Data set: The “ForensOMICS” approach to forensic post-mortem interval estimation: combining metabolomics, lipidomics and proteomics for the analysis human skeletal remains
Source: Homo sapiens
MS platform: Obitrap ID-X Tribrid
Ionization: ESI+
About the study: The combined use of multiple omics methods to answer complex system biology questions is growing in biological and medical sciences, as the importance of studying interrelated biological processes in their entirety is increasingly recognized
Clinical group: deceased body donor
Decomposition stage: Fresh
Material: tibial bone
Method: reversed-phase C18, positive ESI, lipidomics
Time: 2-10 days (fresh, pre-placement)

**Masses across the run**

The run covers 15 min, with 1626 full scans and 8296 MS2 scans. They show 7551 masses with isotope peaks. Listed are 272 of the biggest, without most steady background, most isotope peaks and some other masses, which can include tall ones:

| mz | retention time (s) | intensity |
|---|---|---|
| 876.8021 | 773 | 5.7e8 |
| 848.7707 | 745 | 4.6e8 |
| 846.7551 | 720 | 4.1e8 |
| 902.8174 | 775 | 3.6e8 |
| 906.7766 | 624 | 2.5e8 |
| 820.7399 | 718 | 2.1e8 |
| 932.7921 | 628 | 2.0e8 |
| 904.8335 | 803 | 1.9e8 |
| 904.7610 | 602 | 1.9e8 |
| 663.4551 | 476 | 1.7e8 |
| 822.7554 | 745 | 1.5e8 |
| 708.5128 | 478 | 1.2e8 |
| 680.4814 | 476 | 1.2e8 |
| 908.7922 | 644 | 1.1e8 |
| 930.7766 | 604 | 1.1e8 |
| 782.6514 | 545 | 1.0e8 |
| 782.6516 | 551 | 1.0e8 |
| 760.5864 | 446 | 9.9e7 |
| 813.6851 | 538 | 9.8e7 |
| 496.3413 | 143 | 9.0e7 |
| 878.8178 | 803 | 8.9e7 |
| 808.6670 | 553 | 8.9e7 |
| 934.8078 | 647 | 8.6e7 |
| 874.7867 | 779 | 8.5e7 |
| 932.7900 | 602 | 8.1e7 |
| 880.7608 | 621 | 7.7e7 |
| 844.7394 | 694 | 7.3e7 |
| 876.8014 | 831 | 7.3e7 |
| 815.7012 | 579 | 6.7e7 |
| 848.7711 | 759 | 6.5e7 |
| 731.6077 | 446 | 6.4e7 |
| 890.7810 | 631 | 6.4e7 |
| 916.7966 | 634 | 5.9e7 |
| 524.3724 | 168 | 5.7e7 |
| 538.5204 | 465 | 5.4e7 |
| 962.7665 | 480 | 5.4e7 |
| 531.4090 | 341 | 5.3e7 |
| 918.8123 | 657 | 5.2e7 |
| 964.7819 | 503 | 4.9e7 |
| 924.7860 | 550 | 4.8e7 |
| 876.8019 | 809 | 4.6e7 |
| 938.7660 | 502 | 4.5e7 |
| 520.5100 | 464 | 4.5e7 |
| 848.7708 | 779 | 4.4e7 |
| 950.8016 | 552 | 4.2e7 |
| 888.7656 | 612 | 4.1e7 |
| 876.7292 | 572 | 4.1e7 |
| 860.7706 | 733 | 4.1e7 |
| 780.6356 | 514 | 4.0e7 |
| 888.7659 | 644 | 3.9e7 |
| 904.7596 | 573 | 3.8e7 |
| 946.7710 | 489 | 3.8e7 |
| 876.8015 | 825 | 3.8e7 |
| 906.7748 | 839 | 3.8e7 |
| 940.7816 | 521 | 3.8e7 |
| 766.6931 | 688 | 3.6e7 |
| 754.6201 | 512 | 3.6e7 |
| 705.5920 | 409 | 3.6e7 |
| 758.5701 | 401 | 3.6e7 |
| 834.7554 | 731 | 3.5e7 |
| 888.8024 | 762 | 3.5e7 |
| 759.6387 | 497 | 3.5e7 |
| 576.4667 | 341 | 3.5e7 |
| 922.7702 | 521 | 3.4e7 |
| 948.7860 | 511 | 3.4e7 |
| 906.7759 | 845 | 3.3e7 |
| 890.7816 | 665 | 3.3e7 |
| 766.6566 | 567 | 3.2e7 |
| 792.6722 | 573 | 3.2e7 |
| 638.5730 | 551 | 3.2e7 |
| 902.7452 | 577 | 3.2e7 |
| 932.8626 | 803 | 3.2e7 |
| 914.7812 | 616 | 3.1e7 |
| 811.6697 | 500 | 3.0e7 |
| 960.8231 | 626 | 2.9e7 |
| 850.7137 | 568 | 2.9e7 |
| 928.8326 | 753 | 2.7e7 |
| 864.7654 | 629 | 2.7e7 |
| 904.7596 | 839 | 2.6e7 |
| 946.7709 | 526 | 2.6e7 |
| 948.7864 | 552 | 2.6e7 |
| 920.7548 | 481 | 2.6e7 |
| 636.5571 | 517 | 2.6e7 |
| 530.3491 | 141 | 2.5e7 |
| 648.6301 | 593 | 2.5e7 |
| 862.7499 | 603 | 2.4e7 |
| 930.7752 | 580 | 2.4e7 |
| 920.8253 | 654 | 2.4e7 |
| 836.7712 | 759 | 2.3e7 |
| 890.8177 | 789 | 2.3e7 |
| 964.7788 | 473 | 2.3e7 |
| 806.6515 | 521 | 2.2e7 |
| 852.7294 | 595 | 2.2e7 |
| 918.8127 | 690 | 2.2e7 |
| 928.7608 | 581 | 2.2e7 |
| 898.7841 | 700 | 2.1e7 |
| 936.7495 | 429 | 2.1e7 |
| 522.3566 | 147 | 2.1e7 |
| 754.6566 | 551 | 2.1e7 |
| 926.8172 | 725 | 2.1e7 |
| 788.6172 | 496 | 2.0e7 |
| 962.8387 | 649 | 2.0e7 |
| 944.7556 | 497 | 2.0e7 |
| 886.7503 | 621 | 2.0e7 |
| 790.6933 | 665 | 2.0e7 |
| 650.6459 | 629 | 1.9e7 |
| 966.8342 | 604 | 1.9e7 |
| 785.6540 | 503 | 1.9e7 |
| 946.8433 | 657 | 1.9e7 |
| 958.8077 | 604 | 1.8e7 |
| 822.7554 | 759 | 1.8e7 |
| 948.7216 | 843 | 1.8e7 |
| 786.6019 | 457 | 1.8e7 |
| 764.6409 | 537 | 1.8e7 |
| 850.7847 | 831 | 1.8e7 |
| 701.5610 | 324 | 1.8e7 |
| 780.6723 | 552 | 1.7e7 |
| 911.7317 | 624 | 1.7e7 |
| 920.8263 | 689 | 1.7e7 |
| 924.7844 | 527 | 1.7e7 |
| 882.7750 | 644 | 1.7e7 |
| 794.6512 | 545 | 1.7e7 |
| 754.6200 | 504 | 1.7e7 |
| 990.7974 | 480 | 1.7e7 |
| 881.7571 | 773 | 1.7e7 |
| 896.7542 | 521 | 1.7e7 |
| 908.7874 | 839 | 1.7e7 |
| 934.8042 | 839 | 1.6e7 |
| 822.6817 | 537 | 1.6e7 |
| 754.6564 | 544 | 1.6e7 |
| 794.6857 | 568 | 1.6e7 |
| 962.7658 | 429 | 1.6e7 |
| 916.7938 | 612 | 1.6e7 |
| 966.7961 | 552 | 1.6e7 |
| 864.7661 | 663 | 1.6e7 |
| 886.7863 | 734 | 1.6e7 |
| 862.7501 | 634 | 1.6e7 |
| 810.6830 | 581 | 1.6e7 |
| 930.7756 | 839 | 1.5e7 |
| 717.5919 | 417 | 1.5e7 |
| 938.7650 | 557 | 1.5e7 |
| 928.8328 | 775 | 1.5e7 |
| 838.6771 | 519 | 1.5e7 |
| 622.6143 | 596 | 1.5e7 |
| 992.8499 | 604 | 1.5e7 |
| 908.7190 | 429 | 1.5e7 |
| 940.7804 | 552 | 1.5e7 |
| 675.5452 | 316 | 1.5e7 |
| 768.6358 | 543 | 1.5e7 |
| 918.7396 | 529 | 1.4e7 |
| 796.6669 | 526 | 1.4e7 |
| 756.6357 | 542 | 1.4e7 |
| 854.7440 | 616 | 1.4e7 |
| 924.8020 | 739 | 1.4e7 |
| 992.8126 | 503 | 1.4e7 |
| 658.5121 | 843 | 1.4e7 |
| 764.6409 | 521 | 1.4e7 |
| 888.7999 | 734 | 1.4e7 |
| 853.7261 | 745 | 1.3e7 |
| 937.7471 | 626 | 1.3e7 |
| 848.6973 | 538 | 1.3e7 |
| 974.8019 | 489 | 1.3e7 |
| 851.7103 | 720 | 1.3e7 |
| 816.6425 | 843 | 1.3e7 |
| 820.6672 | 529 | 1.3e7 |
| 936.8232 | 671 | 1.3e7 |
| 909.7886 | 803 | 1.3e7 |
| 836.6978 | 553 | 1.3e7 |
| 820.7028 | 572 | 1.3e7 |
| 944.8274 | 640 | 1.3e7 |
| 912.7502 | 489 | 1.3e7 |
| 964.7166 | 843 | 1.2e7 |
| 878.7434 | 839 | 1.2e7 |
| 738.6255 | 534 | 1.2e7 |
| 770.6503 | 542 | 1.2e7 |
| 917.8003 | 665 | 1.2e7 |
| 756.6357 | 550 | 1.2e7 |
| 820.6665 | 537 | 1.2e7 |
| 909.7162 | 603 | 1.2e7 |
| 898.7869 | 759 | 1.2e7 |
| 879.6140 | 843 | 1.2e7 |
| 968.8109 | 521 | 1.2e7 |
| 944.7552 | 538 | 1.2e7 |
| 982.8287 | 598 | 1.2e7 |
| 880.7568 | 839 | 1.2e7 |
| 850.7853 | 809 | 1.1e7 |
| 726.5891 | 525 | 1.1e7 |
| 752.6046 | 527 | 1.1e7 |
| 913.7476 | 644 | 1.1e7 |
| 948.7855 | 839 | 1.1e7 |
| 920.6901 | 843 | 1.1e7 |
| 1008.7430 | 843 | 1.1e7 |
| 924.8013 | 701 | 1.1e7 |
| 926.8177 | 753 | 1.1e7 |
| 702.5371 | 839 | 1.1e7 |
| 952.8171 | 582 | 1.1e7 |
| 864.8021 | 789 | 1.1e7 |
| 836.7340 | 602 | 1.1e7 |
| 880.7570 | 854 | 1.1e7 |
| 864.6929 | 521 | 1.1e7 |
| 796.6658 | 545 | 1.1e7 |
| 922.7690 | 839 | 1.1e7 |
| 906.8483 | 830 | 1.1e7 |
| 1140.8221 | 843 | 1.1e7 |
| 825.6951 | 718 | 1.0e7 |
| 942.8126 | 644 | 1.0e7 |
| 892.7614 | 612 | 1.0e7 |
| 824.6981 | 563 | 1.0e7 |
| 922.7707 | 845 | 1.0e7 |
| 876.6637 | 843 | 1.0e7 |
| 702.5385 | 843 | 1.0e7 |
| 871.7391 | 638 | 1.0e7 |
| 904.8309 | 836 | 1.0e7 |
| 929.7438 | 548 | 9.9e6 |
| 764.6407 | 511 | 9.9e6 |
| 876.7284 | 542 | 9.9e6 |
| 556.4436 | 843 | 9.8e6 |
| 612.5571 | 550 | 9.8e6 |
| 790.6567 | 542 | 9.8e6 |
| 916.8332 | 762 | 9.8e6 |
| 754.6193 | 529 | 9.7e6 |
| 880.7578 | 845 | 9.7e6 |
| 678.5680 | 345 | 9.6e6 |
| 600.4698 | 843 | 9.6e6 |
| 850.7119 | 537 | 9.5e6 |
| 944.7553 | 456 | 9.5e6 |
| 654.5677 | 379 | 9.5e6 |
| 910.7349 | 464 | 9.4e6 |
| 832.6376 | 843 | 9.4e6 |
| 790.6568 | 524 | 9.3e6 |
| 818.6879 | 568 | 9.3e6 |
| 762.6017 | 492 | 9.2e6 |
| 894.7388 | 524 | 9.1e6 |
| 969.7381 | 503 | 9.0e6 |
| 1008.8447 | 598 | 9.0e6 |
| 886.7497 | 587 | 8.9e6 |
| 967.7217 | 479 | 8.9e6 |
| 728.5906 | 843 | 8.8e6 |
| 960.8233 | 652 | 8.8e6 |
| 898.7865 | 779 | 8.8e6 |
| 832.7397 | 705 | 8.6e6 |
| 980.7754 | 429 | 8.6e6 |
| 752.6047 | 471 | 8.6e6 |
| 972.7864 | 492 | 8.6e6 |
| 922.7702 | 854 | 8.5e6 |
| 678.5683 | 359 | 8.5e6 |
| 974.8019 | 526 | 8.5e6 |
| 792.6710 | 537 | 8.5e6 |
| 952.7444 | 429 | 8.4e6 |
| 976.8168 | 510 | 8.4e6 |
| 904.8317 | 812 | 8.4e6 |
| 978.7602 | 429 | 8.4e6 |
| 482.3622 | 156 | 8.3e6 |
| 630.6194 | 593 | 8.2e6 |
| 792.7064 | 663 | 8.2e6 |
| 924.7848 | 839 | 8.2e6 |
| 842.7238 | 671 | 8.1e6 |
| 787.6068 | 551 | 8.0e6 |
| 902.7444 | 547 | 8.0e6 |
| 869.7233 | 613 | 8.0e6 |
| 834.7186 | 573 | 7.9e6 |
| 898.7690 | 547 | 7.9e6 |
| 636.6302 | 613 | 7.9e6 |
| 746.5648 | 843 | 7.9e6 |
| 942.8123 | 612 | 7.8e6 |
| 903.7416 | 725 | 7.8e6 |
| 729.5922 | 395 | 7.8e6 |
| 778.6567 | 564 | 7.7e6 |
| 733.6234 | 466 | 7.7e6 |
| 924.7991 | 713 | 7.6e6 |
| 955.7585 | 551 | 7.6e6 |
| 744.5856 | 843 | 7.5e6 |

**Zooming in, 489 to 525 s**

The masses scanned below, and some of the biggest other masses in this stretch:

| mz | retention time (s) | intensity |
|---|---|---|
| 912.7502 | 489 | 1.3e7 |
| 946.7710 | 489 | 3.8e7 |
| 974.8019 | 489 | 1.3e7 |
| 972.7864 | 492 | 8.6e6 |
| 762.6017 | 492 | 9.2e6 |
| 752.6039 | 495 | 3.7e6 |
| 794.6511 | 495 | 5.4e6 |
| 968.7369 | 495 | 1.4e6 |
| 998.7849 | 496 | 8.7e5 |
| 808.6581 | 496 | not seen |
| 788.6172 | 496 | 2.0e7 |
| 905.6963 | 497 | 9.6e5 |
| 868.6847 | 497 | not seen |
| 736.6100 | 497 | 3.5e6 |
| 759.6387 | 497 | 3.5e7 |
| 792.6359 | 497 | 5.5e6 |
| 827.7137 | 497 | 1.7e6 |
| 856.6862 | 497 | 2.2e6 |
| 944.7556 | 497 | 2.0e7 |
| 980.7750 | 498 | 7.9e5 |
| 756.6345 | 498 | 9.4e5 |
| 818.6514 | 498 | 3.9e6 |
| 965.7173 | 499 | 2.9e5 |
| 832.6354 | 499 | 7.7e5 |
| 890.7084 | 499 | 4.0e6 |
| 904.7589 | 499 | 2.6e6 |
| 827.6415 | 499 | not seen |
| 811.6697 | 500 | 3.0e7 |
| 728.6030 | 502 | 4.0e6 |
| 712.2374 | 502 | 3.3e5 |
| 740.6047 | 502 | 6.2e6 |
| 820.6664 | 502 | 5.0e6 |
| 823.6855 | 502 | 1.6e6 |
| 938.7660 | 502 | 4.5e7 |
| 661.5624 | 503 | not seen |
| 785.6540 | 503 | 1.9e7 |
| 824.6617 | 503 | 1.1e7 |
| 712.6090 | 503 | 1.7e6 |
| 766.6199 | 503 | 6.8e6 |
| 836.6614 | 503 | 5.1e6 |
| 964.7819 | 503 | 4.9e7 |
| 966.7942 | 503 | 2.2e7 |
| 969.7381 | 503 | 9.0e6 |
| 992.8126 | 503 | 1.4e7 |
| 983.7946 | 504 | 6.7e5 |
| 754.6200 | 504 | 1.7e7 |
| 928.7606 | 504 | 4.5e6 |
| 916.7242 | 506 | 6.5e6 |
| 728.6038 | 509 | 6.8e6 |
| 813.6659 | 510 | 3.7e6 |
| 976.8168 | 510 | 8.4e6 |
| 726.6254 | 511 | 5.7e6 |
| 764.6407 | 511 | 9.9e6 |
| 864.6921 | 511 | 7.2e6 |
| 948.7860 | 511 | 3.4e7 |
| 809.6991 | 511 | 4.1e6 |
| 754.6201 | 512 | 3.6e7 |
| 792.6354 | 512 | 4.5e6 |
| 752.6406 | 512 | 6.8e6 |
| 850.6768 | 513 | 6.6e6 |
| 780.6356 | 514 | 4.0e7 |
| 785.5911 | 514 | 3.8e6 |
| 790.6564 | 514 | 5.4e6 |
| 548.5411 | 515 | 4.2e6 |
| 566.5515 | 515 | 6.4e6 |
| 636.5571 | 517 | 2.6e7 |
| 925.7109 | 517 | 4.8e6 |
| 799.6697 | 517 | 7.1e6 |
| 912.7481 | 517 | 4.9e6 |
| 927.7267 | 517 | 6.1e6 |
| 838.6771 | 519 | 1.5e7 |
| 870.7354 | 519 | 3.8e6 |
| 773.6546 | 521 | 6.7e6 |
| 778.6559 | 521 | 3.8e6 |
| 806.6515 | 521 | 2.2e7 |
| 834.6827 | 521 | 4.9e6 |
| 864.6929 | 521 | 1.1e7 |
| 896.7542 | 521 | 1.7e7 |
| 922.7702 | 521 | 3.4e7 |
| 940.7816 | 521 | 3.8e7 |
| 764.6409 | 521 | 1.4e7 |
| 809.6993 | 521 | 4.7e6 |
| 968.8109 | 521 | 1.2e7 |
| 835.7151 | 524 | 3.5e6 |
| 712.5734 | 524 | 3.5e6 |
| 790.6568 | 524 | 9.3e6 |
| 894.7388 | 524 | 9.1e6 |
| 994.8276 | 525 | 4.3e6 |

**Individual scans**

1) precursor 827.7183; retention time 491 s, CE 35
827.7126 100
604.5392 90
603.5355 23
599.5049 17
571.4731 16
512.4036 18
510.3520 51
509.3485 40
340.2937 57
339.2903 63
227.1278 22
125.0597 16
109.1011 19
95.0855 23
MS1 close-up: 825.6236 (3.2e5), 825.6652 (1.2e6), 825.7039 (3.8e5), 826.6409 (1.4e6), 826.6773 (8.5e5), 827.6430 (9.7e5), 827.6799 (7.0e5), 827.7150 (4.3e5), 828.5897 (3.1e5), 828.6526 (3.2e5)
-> Fragments with one fitting formula: 125.0597 C7H9O2+, 109.1011 C8H13+, 95.0855 C7H11+. The spectrum may be mixed.

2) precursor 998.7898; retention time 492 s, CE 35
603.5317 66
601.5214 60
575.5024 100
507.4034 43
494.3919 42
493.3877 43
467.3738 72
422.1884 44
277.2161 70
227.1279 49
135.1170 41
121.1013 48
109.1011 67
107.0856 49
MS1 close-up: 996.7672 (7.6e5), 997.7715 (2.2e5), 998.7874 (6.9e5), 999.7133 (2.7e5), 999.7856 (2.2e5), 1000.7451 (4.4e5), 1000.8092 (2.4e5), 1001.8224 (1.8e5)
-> Fragments with one fitting formula: 109.1011 C8H13+, 107.0856 C8H11+.

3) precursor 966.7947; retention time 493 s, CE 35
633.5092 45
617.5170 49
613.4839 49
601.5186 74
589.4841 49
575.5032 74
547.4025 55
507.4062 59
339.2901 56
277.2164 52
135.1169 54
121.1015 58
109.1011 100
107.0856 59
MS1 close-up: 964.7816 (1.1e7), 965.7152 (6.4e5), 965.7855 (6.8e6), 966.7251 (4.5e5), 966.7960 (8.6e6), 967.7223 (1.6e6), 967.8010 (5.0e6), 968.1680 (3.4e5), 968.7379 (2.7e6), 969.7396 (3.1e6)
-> Fragments with one fitting formula: 109.1011 C8H13+, 107.0856 C8H11+.

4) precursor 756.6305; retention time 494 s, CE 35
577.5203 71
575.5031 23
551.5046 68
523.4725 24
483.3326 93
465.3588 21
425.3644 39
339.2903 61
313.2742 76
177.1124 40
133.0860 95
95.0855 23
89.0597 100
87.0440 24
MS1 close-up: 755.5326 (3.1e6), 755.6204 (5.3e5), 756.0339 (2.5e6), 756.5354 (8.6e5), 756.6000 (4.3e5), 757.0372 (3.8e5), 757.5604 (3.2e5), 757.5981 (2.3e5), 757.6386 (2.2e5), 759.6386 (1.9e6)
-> Fragments with one fitting formula: 95.0855 C7H11+, 89.0597 C4H9O2+, 87.0440 C4H7O2+.

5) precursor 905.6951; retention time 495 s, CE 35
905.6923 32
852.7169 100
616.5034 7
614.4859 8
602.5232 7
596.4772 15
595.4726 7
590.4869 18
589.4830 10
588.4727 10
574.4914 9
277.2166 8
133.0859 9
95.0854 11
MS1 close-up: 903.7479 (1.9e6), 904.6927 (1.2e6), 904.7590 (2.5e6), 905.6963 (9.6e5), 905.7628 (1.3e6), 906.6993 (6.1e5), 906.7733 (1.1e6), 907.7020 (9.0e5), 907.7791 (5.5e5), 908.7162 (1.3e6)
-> Fragments with one fitting formula: 95.0854 C7H11+. The spectrum may be mixed.

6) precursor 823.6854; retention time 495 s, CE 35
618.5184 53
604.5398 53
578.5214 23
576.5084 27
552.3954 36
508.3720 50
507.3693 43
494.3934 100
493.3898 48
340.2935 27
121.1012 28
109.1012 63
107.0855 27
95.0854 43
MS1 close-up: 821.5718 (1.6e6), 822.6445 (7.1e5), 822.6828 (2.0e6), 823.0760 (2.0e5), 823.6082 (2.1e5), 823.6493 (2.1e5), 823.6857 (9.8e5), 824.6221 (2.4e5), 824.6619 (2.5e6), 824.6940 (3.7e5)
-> Fragments with one fitting formula: 109.1012 C8H13+, 107.0855 C8H11+, 95.0854 C7H11+.

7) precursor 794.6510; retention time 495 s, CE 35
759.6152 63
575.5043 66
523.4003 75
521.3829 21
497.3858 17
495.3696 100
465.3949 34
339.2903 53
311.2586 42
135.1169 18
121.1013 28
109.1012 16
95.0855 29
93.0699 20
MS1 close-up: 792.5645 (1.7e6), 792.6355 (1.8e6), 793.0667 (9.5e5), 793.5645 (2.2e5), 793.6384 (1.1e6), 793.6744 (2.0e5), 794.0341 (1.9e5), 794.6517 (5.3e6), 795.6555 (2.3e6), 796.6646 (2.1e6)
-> Ion formula probably C47H88NO8+.
Peak assignments:
- 93.0699 C7H9+
- 95.0855 C7H11+
- 109.1012 C8H13+
- 311.2586 C19H35O3+
- 339.2903 C21H39O3+
- 465.3949 C29H53O4+
- 495.3696 C29H51O6+
- 497.3858 C29H53O6+
- 521.3829 C31H53O6+
- 523.4003 C31H55O6+
- 575.5043 C37H67O4+
- 759.6152 C47H83O7+ (loss of H2O + NH3)

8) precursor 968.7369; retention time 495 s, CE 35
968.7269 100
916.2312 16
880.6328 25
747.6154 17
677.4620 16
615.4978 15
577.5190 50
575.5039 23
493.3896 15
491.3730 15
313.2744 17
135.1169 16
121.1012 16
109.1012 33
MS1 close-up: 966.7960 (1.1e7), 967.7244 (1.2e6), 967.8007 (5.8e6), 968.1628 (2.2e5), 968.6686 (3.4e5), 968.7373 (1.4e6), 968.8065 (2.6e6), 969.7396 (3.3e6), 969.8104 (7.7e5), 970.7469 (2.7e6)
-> Fragments with one fitting formula: 109.1012 C8H13+. The spectrum may be mixed.

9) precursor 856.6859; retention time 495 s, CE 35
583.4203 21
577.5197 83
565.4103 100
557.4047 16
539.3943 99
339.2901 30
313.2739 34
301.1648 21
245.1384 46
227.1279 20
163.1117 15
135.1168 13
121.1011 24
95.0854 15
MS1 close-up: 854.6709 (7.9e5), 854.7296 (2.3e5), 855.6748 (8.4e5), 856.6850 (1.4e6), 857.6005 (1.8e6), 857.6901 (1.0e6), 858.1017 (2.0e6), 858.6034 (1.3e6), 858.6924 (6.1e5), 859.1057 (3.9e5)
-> Ion formula probably C49H94NO10+. (p = 0.62).
Peak assignments:
- 95.0854 C7H11+
- 163.1117 C11H15O+
- 227.1279 C12H19O4+
- 245.1384 C12H21O5+
- 301.1648 C15H25O6+
- 313.2739 C19H37O3+
- 339.2901 C21H39O3+
- 539.3943 C31H55O7+
- 557.4047 C31H57O8+
- 577.5197 C37H69O4+
- 583.4203 C33H59O8+

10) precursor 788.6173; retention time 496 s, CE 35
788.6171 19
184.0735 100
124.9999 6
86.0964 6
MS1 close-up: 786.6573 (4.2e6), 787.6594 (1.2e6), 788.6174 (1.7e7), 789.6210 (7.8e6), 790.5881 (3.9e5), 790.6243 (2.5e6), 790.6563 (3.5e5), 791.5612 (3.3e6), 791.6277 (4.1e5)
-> Lipid PC 36:1 (C44H86NO8P, [M+H]+); chains and positions are not fixed. (p = 0.95).
Peak assignments:
- 86.0964 C5H12N+
- 124.9999 C2H6O4P+
- 184.0735 C5H15NO4P+
- 788.6171 precursor

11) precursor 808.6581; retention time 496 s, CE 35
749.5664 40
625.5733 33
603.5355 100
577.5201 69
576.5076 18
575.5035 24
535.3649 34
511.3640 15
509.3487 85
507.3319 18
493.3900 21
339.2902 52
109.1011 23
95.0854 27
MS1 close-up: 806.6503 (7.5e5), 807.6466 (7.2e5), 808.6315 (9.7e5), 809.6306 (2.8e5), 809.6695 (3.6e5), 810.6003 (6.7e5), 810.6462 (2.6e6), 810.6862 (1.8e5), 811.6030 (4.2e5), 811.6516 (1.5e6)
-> Ion formula probably C48H88NO8+.

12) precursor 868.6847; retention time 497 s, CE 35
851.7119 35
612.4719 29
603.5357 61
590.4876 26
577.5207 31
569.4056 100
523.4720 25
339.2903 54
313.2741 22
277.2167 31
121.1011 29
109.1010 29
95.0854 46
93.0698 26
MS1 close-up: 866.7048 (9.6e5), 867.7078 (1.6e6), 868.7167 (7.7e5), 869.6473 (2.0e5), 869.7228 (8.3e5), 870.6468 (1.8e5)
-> Fragments with one fitting formula: 109.1010 C8H13+, 95.0854 C7H11+, 93.0698 C7H9+.

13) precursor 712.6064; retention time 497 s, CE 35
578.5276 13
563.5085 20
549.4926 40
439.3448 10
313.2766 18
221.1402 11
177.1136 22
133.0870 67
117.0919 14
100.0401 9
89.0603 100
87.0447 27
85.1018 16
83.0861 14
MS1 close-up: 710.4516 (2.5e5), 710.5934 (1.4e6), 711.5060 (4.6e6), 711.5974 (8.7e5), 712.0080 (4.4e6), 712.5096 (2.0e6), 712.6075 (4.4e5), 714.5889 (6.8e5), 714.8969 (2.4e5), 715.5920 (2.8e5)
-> Fragments with one fitting formula: 89.0603 C4H9O2+, 87.0447 C4H7O2+, 85.1018 C6H13+, 83.0861 C6H11+. The spectrum may be mixed.

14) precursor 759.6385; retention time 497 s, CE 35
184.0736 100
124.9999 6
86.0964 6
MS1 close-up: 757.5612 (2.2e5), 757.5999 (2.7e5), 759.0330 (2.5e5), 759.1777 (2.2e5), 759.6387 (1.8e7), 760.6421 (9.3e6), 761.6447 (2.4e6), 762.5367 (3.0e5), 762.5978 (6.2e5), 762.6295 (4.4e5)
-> Likely formula C43H87N2O6P ([M+H]+, ion C43H88N2O6P+). (p = 0.97). Likely class: Sphingolipids.
Peak assignments:
- 86.0964 C5H12N+
- 124.9999 C2H6O4P+
- 184.0736 C5H15NO4P+

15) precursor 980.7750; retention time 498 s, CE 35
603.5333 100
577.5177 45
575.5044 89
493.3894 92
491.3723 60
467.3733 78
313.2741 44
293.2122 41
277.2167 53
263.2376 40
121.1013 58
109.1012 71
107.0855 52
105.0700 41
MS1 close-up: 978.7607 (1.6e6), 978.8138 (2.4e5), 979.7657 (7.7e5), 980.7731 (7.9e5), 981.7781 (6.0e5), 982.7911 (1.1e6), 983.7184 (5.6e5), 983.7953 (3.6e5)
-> Fragments with one fitting formula: 109.1012 C8H13+, 107.0855 C8H11+, 105.0700 C8H9+.

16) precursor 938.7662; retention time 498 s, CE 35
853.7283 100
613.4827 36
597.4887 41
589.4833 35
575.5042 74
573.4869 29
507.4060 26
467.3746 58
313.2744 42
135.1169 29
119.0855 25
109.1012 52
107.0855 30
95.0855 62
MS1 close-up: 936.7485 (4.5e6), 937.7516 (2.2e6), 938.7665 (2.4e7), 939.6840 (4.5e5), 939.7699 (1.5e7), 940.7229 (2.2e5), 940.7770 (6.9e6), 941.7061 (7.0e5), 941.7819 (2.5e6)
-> Fragments with one fitting formula: 119.0855 C9H11+, 109.1012 C8H13+, 107.0855 C8H11+, 95.0855 C7H11+.

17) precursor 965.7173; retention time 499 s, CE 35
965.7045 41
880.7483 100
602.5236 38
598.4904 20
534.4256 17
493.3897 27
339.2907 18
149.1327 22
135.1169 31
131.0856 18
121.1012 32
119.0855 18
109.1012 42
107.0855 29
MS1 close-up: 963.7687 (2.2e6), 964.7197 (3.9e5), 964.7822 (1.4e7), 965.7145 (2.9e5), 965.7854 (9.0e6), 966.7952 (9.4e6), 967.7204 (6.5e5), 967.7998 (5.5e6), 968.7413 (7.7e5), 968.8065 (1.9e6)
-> Fragments with one fitting formula: 149.1327 C11H17+, 131.0856 C10H11+, 119.0855 C9H11+, 109.1012 C8H13+, 107.0855 C8H11+. The spectrum may be mixed.

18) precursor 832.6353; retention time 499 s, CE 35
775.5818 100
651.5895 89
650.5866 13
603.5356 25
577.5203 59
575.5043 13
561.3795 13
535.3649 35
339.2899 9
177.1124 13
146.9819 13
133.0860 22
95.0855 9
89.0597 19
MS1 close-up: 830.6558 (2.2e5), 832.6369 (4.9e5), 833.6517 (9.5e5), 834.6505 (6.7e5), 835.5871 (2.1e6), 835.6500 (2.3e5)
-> Fragments with one fitting formula: 95.0855 C7H11+, 89.0597 C4H9O2+.

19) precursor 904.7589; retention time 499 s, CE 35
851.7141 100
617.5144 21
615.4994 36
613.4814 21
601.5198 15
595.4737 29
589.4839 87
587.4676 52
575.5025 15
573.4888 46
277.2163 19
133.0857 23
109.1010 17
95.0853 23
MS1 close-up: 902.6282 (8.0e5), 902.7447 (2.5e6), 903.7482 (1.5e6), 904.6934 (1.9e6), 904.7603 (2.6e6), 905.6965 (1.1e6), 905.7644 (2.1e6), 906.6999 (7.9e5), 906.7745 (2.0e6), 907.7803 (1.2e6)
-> Ion formula probably C55H102NO8+.
Peak assignments:
- 95.0853 C7H11+
- 109.1010 C8H13+
- 277.2163 C18H29O2+
- 573.4888 C37H65O4+
- 575.5025 C37H67O4+
- 587.4676 C37H63O5+
- 589.4839 C37H65O5+
- 601.5198 C39H69O4+
- 615.4994 C39H67O5+
- 617.5144 C39H69O5+
- 851.7141 C55H95O6+ (loss of 2 H2O + NH3)

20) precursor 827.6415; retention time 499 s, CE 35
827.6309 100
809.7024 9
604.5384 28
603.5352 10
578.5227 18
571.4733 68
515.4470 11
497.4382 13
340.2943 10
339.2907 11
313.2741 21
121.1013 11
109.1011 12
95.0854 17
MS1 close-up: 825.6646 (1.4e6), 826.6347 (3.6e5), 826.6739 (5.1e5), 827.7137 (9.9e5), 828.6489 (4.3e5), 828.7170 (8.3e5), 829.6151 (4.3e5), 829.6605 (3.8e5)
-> Fragments with one fitting formula: 109.1011 C8H13+, 95.0854 C7H11+.

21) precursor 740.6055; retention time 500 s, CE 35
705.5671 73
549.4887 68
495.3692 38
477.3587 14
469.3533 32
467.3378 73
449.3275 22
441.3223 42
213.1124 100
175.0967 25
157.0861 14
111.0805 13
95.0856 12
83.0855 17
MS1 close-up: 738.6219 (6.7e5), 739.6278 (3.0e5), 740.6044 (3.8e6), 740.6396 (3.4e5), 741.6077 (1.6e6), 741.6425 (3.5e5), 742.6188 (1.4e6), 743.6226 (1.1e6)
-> Ion formula probably C43H82NO8+.
Peak assignments:
- 83.0855 C6H11+
- 95.0856 C7H11+
- 111.0805 C7H11O+
- 157.0861 C8H13O3+
- 175.0967 C8H15O4+
- 213.1124 C11H17O4+
- 441.3223 C25H45O6+
- 467.3378 C27H47O6+
- 469.3533 C27H49O6+
- 495.3692 C29H51O6+
- 549.4887 C35H65O4+ (loss of C8H17NO4)
- 705.5671 C43H77O7+ (loss of H2O + NH3)

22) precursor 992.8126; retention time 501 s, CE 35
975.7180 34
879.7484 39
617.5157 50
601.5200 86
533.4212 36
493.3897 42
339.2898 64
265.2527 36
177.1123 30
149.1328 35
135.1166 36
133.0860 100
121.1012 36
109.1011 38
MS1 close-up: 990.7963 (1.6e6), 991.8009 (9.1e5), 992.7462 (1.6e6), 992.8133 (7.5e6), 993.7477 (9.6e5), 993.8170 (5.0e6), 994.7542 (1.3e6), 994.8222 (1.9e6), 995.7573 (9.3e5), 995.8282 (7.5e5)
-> Fragments with one fitting formula: 149.1328 C11H17+, 109.1011 C8H13+.

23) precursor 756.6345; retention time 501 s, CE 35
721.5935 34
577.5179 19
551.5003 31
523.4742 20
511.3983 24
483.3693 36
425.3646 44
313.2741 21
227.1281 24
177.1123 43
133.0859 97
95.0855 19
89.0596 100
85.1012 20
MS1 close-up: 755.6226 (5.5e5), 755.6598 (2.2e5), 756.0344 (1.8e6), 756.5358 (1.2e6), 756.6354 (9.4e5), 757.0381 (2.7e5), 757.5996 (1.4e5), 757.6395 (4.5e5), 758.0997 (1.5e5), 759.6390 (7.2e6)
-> Ion formula probably C44H86NO8+. (p = 0.52) The spectrum may be mixed.
Peak assignments:
- 85.1012 C6H13+
- 95.0855 C7H11+
- 227.1281 C12H19O4+
- 313.2741 C19H37O3+
- 483.3693 C28H51O6+
- 511.3983 C30H55O6+
- 523.4742 C33H63O4+
- 577.5179 C37H69O4+ (loss of C7H17NO4)

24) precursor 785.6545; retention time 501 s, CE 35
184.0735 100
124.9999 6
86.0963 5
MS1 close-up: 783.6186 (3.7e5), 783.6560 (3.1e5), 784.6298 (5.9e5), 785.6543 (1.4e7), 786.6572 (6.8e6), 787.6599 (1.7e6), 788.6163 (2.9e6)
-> Lipid SM 40:2;O2 (C45H89N2O6P, [M+H]+); chains and positions are not fixed. (p = 0.97).
Peak assignments:
- 86.0963 C5H12N+
- 124.9999 C2H6O4P+
- 184.0735 C5H15NO4P+

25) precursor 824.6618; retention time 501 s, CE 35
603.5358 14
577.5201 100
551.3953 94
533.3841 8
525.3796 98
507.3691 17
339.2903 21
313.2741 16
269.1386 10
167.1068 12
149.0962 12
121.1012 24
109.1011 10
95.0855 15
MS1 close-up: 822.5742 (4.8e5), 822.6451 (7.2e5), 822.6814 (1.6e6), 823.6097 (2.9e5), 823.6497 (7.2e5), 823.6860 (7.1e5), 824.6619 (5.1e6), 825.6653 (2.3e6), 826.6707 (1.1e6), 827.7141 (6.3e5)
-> Ion formula probably C48H90NO9+.
Peak assignments:
- 95.0855 C7H11+
- 109.1011 C8H13+
- 149.0962 C10H13O+
- 167.1068 C10H15O2+
- 269.1386 C14H21O5+
- 313.2741 C19H37O3+
- 339.2903 C21H39O3+
- 507.3691 C30H51O6+
- 525.3796 C30H53O7+
- 551.3953 C32H55O7+
- 577.5201 C37H69O4+
- 603.5358 C39H71O4+

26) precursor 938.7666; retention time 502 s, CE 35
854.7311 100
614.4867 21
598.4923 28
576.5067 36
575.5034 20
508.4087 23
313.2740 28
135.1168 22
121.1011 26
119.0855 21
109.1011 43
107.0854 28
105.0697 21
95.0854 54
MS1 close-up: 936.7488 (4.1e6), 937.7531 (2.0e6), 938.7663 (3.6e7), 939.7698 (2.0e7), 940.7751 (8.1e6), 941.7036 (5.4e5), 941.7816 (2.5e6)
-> Fragments with one fitting formula: 119.0855 C9H11+, 109.1011 C8H13+, 107.0854 C8H11+, 105.0697 C8H9+, 95.0854 C7H11+.

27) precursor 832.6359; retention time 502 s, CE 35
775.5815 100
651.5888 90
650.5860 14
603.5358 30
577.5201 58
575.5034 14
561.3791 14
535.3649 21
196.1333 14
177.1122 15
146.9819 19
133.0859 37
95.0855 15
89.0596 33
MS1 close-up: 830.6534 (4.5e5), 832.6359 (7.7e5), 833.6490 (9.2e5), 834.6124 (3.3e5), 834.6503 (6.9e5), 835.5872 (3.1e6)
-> Ion formula probably C42H90NO14+. This spectrum alone may not be enough to confirm it.

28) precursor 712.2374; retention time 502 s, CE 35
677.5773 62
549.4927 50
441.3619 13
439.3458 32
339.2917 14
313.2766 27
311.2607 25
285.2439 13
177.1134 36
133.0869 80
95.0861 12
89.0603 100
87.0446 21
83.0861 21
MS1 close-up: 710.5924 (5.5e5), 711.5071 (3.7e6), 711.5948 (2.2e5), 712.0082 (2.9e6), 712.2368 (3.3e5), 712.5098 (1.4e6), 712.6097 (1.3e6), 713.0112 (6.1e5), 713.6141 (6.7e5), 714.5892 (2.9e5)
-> Fragments with one fitting formula: 95.0861 C7H11+, 89.0603 C4H9O2+, 87.0446 C4H7O2+, 83.0861 C6H11+. The spectrum may be mixed.

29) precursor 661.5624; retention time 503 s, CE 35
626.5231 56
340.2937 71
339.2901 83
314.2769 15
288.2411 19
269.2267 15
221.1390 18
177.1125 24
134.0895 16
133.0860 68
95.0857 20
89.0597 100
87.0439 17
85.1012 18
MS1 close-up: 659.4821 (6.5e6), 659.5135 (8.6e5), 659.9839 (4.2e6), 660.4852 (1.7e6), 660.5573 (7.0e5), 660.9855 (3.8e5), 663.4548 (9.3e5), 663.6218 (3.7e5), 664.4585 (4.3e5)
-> Ion formula probably C41H74NO5+.

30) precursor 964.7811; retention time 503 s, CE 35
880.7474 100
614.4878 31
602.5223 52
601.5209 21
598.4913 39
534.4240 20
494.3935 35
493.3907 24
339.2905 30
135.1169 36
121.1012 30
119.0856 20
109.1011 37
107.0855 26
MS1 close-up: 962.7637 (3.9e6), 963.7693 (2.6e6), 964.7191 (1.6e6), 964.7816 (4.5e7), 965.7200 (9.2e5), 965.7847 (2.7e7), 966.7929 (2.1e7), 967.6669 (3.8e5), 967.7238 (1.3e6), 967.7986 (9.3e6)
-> Fragments with one fitting formula: 119.0856 C9H11+, 109.1011 C8H13+, 107.0855 C8H11+.

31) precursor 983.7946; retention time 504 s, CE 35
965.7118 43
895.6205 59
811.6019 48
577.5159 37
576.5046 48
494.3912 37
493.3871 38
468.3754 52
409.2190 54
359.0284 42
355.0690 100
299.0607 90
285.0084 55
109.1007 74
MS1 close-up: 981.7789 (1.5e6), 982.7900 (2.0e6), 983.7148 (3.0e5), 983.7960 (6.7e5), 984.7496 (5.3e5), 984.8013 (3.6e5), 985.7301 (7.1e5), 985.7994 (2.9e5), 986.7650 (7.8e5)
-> Ion formula probably C64H104NO6+. The selected precursor is its M+1 isotope peak.

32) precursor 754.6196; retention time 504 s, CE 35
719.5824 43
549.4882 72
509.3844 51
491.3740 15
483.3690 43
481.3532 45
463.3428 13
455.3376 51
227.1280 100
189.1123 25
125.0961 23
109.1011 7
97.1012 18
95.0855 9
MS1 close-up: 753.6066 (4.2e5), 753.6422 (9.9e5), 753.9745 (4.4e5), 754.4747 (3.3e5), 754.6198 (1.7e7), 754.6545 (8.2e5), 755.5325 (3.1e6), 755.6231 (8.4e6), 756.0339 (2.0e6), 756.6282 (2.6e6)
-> Ion formula probably C44H84NO8+.
Peak assignments:
- 95.0855 C7H11+
- 97.1012 C7H13+
- 109.1011 C8H13+
- 125.0961 C8H13O+
- 189.1123 C9H17O4+
- 227.1280 C12H19O4+
- 455.3376 C26H47O6+
- 481.3532 C28H49O6+
- 483.3690 C28H51O6+
- 509.3844 C30H53O6+
- 549.4882 C35H65O4+
- 719.5824 C44H79O7+ (loss of H2O + NH3)

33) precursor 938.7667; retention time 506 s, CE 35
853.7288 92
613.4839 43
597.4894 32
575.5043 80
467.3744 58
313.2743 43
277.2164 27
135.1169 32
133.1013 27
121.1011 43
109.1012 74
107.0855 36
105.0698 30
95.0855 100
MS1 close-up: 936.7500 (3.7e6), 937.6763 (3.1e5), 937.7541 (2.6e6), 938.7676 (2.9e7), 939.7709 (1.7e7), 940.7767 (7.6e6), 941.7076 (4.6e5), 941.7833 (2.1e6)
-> Fragments with one fitting formula: 109.1012 C8H13+, 107.0855 C8H11+, 105.0698 C8H9+, 95.0855 C7H11+.

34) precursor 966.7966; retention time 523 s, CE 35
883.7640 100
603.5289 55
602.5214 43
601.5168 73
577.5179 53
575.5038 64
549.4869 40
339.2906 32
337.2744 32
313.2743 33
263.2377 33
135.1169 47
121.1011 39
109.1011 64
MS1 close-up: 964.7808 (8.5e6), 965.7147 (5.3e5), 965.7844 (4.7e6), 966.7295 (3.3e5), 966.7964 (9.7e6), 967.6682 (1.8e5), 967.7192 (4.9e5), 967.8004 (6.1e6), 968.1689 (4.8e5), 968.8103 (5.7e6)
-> Fragments with one fitting formula: 109.1011 C8H13+.

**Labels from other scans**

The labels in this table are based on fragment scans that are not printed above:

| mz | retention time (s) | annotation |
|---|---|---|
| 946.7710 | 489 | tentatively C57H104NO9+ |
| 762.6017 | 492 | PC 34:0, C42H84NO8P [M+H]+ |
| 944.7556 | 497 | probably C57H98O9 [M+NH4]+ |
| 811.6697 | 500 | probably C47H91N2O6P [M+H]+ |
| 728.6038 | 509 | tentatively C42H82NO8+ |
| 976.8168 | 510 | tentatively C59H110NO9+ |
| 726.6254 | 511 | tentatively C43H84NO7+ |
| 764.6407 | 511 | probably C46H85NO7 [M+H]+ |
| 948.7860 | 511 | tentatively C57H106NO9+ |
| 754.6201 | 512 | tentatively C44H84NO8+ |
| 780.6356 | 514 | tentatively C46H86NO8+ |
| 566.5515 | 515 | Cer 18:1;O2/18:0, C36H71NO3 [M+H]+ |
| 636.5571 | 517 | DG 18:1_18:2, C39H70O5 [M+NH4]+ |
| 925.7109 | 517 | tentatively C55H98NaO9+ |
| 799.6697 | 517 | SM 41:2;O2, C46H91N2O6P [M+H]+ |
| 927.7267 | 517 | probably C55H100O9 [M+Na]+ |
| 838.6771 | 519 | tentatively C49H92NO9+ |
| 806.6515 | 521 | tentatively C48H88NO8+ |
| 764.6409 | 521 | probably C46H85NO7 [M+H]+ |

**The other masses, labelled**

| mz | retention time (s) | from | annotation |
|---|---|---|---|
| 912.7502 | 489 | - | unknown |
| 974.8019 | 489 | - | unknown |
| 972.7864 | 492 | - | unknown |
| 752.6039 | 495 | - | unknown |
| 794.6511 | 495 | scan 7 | tentatively C47H88NO8+ |
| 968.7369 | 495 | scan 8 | unknown |
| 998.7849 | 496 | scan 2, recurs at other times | unknown (perhaps background, or a peak's tail) |
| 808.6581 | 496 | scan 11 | perhaps an isotope peak of C48H88NO8+ (not in the survey scan, so doubtful) |
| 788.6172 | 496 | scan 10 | PC 36:1, C44H86NO8P [M+H]+ |
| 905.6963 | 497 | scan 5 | unknown |
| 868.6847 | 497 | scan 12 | unknown |
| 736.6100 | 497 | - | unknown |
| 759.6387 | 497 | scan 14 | probably C43H87N2O6P [M+H]+ |
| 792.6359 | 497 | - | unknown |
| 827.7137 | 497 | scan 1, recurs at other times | unknown (perhaps background, or a peak's tail) |
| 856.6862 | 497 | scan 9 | tentatively C49H94NO10+ |
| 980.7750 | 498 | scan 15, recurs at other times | unknown (perhaps background, or a peak's tail) |
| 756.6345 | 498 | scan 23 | tentatively C44H86NO8+ (the spectrum may be mixed) |
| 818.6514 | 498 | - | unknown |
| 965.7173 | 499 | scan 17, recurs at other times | unknown (perhaps background, or a peak's tail) |
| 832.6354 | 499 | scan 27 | tentatively C42H90NO14+ |
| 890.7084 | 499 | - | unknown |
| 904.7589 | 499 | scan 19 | tentatively C55H102NO8+ |
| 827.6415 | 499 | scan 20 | unknown |
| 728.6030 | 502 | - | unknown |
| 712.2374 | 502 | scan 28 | unknown |
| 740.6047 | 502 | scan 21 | tentatively C43H82NO8+ |
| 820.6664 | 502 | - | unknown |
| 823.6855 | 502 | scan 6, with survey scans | probably an isotope peak of 822.6817 |
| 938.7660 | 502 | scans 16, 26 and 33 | unknown |
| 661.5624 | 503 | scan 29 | perhaps an isotope peak of C41H74NO5+ (not in the survey scan, so doubtful) |
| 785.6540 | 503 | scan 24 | SM 40:2;O2, C45H89N2O6P [M+H]+ |
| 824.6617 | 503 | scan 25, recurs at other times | tentatively C48H90NO9+ (perhaps background, or a peak's tail) |
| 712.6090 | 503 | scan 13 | unknown |
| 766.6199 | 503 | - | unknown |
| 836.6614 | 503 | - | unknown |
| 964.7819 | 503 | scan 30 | unknown |
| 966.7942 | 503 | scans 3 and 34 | unknown |
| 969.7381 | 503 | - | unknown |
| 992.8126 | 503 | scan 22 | unknown |
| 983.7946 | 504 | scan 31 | perhaps an isotope peak of C64H104NO6+ |
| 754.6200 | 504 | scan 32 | tentatively C44H84NO8+ |
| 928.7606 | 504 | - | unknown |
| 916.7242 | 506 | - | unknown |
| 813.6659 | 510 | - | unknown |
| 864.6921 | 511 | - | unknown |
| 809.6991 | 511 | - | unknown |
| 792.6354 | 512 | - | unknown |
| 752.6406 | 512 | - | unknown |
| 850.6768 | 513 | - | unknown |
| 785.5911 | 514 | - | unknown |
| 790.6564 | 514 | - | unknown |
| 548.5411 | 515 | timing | probably [M+H-H2O]+ of the molecule that gives 566.5515 (Cer 18:1;O2/18:0) |
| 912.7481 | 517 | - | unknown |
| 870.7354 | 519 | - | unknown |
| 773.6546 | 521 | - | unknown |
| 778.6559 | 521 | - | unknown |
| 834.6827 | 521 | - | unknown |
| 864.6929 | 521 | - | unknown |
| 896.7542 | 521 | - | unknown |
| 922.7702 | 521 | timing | probably [M+NH4]+ of the molecule that gives 927.7267 (C55H100O9) |
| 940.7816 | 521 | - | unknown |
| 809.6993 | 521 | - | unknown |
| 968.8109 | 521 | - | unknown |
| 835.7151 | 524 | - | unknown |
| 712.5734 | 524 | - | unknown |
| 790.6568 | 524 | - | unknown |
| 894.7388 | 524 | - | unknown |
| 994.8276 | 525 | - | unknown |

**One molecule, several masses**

- At 515 s, 2 masses probably come from one molecule, Cer 18:1;O2/18:0 (C36H71NO3): 566.5515 [M+H]+ and 548.5411 [M+H-H2O]+.
- At 517 s, 2 masses probably come from one molecule, C55H100O9: 927.7267 [M+Na]+ and 922.7702 [M+NH4]+.